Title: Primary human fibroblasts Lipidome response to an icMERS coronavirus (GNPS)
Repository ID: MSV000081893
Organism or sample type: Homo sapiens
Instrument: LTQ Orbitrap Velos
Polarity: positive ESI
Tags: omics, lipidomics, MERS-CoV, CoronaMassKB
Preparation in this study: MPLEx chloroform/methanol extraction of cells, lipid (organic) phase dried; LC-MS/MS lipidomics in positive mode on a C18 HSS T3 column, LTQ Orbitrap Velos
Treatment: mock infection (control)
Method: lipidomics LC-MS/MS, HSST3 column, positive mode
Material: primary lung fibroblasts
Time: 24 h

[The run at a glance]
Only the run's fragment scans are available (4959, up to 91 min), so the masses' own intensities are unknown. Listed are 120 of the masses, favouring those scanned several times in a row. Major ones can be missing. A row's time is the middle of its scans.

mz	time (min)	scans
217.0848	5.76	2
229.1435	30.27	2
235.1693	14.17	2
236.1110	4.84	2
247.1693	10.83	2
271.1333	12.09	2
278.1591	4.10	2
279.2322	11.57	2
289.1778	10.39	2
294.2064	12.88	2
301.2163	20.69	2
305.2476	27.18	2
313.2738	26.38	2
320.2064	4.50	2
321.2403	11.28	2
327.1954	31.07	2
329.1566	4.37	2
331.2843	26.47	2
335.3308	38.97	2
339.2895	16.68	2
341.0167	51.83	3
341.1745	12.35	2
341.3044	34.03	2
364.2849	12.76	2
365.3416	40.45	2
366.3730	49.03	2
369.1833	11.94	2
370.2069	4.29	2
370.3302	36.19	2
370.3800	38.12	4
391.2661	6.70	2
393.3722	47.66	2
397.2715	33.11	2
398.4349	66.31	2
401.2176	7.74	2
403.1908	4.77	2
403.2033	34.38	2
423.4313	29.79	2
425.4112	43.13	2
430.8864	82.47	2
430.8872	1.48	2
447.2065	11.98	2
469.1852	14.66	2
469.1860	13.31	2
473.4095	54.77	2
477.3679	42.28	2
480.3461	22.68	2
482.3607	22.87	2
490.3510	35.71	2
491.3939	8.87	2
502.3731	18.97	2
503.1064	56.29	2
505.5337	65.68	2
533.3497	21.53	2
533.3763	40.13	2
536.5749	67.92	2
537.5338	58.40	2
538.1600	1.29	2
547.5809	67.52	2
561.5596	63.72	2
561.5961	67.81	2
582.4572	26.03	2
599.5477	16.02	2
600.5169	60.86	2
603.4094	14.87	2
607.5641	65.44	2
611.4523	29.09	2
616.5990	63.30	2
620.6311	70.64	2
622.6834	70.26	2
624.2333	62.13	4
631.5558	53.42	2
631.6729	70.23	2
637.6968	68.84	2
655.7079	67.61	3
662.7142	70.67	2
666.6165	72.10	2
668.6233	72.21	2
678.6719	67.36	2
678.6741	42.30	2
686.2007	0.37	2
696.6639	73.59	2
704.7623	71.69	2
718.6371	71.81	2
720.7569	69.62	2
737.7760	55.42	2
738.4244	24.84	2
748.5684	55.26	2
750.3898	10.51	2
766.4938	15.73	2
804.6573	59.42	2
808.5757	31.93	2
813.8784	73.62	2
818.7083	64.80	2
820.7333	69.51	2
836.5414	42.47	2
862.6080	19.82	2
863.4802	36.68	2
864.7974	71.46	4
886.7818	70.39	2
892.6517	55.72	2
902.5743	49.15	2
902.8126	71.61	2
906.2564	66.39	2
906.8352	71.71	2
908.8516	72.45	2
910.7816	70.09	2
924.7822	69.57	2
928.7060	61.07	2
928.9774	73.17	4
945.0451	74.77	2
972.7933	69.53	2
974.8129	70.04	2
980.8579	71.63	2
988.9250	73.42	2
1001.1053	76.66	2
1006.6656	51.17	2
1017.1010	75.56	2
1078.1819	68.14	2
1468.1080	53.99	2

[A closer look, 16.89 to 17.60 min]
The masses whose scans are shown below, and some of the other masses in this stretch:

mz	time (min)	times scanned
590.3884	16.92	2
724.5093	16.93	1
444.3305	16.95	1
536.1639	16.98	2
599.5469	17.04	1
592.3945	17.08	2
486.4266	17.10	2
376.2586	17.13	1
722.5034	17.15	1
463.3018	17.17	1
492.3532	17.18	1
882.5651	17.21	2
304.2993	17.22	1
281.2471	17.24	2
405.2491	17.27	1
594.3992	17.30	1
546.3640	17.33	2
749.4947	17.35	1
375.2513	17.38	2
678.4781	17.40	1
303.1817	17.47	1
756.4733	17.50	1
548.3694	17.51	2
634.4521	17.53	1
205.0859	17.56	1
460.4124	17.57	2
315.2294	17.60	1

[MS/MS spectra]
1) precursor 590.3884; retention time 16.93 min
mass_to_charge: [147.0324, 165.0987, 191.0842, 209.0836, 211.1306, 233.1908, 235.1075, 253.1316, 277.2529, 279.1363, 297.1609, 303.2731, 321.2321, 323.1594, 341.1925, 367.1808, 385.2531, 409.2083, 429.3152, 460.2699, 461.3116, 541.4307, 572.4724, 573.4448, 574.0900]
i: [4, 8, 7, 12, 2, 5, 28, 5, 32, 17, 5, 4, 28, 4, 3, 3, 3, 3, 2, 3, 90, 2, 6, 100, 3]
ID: The ion is C30H56NO10+. This scan alone may not settle the call. Estimated probability 0.97.
Fragment ions: 191.0842 = C15H11+; 233.1908 = C16H25O+; 277.2529 = C19H33O+; 279.1363 = C19H19O2+; 297.1609 = C23H21+; 461.3116 = C24H45O8+

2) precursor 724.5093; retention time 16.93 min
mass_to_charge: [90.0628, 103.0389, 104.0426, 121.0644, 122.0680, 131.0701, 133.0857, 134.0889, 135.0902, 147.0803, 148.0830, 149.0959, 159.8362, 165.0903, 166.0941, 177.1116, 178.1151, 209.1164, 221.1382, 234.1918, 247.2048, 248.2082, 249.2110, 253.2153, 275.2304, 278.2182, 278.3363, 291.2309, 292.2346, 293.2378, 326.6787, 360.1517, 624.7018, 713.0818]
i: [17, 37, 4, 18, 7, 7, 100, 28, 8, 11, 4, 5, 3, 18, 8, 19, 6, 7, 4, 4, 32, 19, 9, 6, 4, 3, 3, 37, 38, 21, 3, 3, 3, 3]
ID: Tentative composition C37H72NO12+. What was isolated is the M+2 isotope of that ion. Estimated probability 0.53.

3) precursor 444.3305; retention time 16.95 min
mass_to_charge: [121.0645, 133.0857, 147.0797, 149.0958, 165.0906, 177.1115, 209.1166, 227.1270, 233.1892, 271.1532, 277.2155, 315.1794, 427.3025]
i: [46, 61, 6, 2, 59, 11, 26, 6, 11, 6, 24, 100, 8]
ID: Tentatively CC(C)(C)CC(C)(C)c1ccc(OCCOCCOCCOCCOCCO)cc1 or a related isomer (C24H42O6, [M+NH4]+). Estimated probability 0.53. Likely class: Benzene and substituted derivatives.
Ranked candidates for C24H42O6 [M+NH4]+: CC(C)(C)CC(C)(C)c1ccc(OCCOCCOCCOCCOCCO)cc1 0.41; CCCCCC(C)(C)c1ccc(OCCOCCOCCOCCOCCO)cc1 0.04; not listed 0.55
Fragment ions: 121.0645 = C8H9O+; 147.0797 = C10H11O+; 165.0906 = C10H13O2+; 209.1166 = C12H17O3+; 227.1270 = C12H19O4+; 233.1892 = C16H25O+; 271.1532 = C14H23O5+; 315.1794 = C16H27O6+; 427.3025 = C24H43O6+ (loss of NH3)

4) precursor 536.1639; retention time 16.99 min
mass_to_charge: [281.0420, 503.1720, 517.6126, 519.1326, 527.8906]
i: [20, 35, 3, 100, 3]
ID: Reads as siloxane background ion. This scan alone may not settle the call. Estimated probability 0.93.

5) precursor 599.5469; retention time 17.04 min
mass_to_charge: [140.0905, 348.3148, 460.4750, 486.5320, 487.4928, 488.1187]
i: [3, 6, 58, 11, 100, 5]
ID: Likely formula C35H66N8 ([M+H]+, ion C35H67N8+). This scan alone may not settle the call. Estimated probability 0.82.
Ranked candidates for C35H66N8 [M+H]+: CC(C)(C)CC(C)(C)Nc1nc2nc(n1)N(C1CC(C)(C)NC(C)(C)C1)CCCCCCN2C1CC(C)(C)NC(C)(C)C1 0.20; Cc1nc(NC2CCCCC2)nc(N(CCCCCCN(C)C2CC(C)(C)NC(C)(C)C2)C2CC(C)(C)NC(C)(C)C2)n1 0.05; not listed 0.75
Fragment ions: 348.3148 = C20H38N5+

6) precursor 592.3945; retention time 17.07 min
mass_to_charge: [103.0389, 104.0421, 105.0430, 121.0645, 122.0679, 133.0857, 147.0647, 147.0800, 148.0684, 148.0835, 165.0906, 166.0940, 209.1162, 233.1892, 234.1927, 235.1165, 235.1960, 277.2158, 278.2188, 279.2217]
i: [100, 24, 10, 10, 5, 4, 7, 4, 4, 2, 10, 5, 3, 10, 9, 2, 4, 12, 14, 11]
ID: Likely formula C30H52O10 ([M+NH4]+, ion C30H56NO10+). What was isolated is the M+2 isotope of that ion. Estimated probability 0.75.

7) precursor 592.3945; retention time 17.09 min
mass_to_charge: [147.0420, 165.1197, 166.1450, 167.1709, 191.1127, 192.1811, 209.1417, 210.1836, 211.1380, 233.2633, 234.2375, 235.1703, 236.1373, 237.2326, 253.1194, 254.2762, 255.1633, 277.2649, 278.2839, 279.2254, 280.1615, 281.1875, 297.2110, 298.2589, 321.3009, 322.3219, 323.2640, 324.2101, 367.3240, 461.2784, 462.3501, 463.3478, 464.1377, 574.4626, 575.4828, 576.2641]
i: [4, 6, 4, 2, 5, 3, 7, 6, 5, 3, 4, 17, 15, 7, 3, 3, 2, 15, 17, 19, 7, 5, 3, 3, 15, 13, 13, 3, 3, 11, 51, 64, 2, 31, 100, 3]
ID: Tentative composition C30H56NO10+. What was isolated is the M+2 isotope of that ion.

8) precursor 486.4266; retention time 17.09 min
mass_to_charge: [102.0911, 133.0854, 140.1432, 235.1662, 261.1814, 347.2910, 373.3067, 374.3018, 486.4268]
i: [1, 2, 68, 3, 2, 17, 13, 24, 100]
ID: Tentative composition C28H52N7+. Estimated probability 0.50.
Ranked candidates for C28H51N7 [M+H]+: CCCCCCCCN(c1nc(N2CCCC2)nc(N2CCCC2)n1)C1CC(C)(C)NC(C)(C)C1 0.34; not listed 0.66
Fragment ions: 140.1432 = C9H18N+; 235.1662 = C11H19N6+; 347.2910 = C19H35N6+; 373.3067 = C21H37N6+; 374.3018 = C20H36N7+; 486.4268 = precursor

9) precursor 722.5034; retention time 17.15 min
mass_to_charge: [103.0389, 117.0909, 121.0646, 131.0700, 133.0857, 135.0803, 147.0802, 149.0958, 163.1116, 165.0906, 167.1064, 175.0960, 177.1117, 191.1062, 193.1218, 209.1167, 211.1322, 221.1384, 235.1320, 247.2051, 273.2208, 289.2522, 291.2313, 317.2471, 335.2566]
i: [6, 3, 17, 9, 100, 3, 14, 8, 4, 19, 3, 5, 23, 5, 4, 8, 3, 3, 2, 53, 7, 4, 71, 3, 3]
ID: Tentatively CCCCCCCCCc1ccc(OCCOCCOCCOCCOCCOCCOCCOCCOCCOCCOCCO)cc1 or a related isomer (C37H68O12, [M+NH4]+). Estimated probability 0.53. Likely class: Phenol ethers.
Ranked candidates for C37H68O12 [M+NH4]+: CCCCCCCCCc1ccc(OCCOCCOCCOCCOCCOCCOCCOCCOCCOCCOCCO)cc1 0.22; CCCCCCC(C)(C)c1ccc(OCCOCCOCCOCCOCCOCCOCCOCCOCCOCCOCCO)cc1 0.05; CCC(C)CCC(CC)c1ccc(OCCOCCOCCOCCOCCOCCOCCOCCOCCOCCOCCO)cc1 0.05; CCCCCC(C)(CC)c1ccc(OCCOCCOCCOCCOCCOCCOCCOCCOCCOCCOCCO)cc1 0.04; not listed 0.64
Fragment ions: 103.0389 = C4H7O3+; 121.0646 = C8H9O+; 131.0700 = C6H11O3+; 133.0857 = C6H13O3+; 147.0802 = C10H11O+; 149.0958 = C10H13O+; 163.1116 = C11H15O+; 165.0906 = C10H13O2+; 175.0960 = C8H15O4+; 177.1117 = C8H17O4+; 191.1062 = C12H15O2+; 193.1218 = C12H17O2+; 209.1167 = C12H17O3+; 247.2051 = C17H27O+; 273.2208 = C19H29O+; 289.2522 = C20H33O+; 291.2313 = C19H31O2+

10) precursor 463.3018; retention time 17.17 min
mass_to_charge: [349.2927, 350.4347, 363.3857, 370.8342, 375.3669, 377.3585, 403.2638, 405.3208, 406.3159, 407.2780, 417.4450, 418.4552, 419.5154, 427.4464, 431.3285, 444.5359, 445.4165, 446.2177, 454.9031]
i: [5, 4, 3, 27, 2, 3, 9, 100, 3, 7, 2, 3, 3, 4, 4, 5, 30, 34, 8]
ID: The ion is C25H44NaO6+. Another ion of the same compound would help confirm this. Some main peaks are unassigned, so the spectrum may be mixed.

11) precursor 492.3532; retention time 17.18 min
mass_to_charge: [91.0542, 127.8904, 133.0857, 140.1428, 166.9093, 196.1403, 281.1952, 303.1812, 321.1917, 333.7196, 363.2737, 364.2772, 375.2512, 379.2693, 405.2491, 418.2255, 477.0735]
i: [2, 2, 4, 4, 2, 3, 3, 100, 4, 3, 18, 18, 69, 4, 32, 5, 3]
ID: Ranked ion formulas (unconfirmed): C25H50NO8+, score 0.42. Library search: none.

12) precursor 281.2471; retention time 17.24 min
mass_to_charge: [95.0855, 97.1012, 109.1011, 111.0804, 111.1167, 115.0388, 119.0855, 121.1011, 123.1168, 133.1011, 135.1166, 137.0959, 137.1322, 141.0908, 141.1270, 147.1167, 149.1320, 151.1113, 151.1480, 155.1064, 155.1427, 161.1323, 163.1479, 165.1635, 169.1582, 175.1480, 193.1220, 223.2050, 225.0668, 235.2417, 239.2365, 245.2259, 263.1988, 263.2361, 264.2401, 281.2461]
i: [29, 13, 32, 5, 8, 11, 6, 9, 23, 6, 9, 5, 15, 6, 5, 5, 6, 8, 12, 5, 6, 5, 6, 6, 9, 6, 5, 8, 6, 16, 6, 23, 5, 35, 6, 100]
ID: The ion is C18H33O2+. This scan alone may not settle the call. Estimated probability 0.91.
Fragment ions: 95.0855 = C7H11+; 97.1012 = C7H13+; 109.1011 = C8H13+; 111.0804 = C7H11O+; 111.1167 = C8H15+; 119.0855 = C9H11+; 121.1011 = C9H13+; 123.1168 = C9H15+; 133.1011 = C10H13+; 135.1166 = C10H15+; 137.0959 = C9H13O+; 137.1322 = C10H17+; 141.0908 = C8H13O2+; 141.1270 = C9H17O+; 147.1167 = C11H15+; 149.1320 = C11H17+; 151.1113 = C10H15O+; 151.1480 = C11H19+; 155.1064 = C9H15O2+; 155.1427 = C10H19O+; 163.1479 = C12H19+; 165.1635 = C12H21+; 169.1582 = C11H21O+; 223.2050 = C15H27O+ (loss of C3H6O); 235.2417 = C17H31+ (loss of CH2O2); 239.2365 = C16H31O+ (loss of C2H2O); 245.2259 = C18H29+ (loss of 2 H2O); 263.2361 = C18H31O+ (loss of H2O); 281.2461 = precursor

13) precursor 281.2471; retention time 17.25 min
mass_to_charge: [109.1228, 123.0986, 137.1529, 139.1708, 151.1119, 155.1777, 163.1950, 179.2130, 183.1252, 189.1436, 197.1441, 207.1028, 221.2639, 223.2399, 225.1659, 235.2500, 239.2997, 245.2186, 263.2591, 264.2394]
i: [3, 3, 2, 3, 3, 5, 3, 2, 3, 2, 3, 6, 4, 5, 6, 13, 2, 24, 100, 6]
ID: The ion is C18H33O2+. This scan alone may not settle the call. Some main peaks are unassigned, so the spectrum may be mixed.

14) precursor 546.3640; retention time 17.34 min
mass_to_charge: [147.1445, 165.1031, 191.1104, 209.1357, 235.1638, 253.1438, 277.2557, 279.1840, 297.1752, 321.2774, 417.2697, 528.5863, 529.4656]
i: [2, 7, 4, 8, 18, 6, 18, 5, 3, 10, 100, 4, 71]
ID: The ion is C28H52NO9+. This scan alone may not settle the call. Some main peaks are unassigned, so the spectrum may be mixed.

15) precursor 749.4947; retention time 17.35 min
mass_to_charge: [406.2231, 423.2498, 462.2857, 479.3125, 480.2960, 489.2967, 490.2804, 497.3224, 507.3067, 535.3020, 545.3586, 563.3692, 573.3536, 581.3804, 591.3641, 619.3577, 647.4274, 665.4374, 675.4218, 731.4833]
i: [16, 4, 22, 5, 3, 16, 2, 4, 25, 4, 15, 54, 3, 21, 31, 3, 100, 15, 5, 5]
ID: Ranked ion formulas (unconfirmed): C39H74O11P+, score 0.40; C41H69N2O10+, score 0.08. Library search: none.

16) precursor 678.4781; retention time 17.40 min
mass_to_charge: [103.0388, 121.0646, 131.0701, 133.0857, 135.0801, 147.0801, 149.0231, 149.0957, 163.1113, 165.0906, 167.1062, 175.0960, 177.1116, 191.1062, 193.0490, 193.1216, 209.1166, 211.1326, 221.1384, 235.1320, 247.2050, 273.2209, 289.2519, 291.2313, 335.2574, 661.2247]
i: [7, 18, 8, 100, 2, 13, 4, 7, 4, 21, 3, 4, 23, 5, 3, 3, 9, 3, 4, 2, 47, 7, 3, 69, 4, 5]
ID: Tentatively CCCCCCCCCc1ccc(OCCOCCOCCOCCOCCOCCOCCOCCOCCOCCO)cc1 or a related isomer (C35H64O11, [M+NH4]+). Estimated probability 0.53. Likely class: Phenol ethers.
Ranked candidates for C35H64O11 [M+NH4]+: CCCCCCCCCc1ccc(OCCOCCOCCOCCOCCOCCOCCOCCOCCOCCO)cc1 0.18; CC(C)CC(C)CC(C)c1ccc(OCCOCCOCCOCCOCCOCCOCCOCCOCCOCCO)cc1 0.06; CCC(C)CCC(CC)c1ccc(OCCOCCOCCOCCOCCOCCOCCOCCOCCOCCO)cc1 0.06; CCCCCCC(C)(C)c1ccc(OCCOCCOCCOCCOCCOCCOCCOCCOCCOCCO)cc1 0.04; CC(C)CCCCCCc1ccc(OCCOCCOCCOCCOCCOCCOCCOCCOCCOCCO)cc1 0.03; not listed 0.63
Fragment ions: 103.0388 = C4H7O3+; 121.0646 = C8H9O+; 131.0701 = C6H11O3+; 133.0857 = C6H13O3+; 147.0801 = C10H11O+; 149.0231 = C8H5O3+; 149.0957 = C10H13O+; 163.1113 = C11H15O+; 165.0906 = C10H13O2+; 175.0960 = C8H15O4+; 177.1116 = C8H17O4+; 191.1062 = C12H15O2+; 209.1166 = C12H17O3+; 247.2050 = C17H27O+; 273.2209 = C19H29O+; 291.2313 = C19H31O2+; 335.2574 = C21H35O3+

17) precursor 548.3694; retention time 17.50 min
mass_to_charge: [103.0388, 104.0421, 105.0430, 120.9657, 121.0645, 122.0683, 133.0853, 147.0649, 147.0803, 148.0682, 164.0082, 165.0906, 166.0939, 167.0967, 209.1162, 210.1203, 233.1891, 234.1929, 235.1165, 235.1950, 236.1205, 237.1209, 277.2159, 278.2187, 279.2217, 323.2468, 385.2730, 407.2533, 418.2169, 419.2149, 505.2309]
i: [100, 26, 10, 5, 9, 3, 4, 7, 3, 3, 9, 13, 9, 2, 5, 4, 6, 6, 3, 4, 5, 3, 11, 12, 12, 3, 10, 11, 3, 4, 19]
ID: By mass alone: 103.0388 C4H7O3+. Ranked ion formulas (unconfirmed): C30H50N3O6+, score 0.09. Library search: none.

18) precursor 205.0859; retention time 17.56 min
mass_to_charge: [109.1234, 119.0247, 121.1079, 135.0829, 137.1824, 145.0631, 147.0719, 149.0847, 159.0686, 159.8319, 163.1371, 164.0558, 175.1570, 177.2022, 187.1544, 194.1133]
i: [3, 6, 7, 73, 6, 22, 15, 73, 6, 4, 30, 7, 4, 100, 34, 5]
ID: The ion is C12H13O3+. This scan alone may not settle the call. Some main peaks are unassigned, so the spectrum may be mixed.

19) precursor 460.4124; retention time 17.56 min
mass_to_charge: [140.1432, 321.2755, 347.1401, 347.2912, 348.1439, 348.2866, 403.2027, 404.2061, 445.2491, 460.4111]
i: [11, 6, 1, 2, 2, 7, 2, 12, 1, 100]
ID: Tentative composition C28H55NNaO2+. Estimated probability 0.52.
Ranked candidates for C28H55NO2 [M+Na]+: (2,2,6,6-tetramethylpiperidin-4-yl) nonadecanoate, CCCCCCCCCCCCCCCCCCC(=O)OC1CC(C)(C)NC(C)(C)C1 0.39; not listed 0.61
Fragment ions: 140.1432 = C9H18N+; 347.2912 = C21H40NaO2+; 348.2866 = C20H39NNaO2+; 460.4111 = precursor

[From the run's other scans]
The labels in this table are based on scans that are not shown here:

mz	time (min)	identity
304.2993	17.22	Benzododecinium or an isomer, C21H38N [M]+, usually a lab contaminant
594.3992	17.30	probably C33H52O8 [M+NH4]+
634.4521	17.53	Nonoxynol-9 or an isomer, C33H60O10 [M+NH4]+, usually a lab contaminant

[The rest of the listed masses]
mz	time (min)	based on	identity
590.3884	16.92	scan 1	probably C30H56NO10+, in a PEG-type series, so probably a contaminant
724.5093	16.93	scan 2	perhaps an isotope peak of C37H72NO12+
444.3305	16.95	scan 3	tentatively CC(C)(C)CC(C)(C)c1ccc(OCCOCCOCCOCCOCCO)cc1 or an isomer, C24H42O6 [M+NH4]+, usually a lab contaminant
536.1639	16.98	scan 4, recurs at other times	probably a siloxane background ion (perhaps background, or a peak's tail)
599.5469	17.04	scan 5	probably C35H66N8 [M+H]+
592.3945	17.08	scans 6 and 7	perhaps an isotope peak of C30H56NO10+, in a PEG-type series, so probably a contaminant
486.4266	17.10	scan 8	tentatively C28H52N7+
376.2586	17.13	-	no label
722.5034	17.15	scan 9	tentatively CCCCCCCCCc1ccc(OCCOCCOCCOCCOCCOCCOCCOCCOCCOCCOCCO)cc1 or an isomer, C37H68O12 [M+NH4]+, usually a lab contaminant
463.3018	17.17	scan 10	probably C25H44NaO6+ (the spectrum may be mixed)
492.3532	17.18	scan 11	no label
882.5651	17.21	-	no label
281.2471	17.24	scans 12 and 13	probably C18H33O2+
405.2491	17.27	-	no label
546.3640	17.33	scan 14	probably C28H52NO9+ (the spectrum may be mixed), in a PEG-type series, so probably a contaminant
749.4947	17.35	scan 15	no label
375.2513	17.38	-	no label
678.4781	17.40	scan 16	tentatively CCCCCCCCCc1ccc(OCCOCCOCCOCCOCCOCCOCCOCCOCCOCCO)cc1 or an isomer, C35H64O11 [M+NH4]+, usually a lab contaminant
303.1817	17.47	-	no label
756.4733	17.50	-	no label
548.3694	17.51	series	likely a PEG-type polymer or detergent, one of a series with steps of C2H4O
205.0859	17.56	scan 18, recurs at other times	probably C12H13O3+ (the spectrum may be mixed) (perhaps background, or a peak's tail)
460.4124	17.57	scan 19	tentatively C28H55NNaO2+
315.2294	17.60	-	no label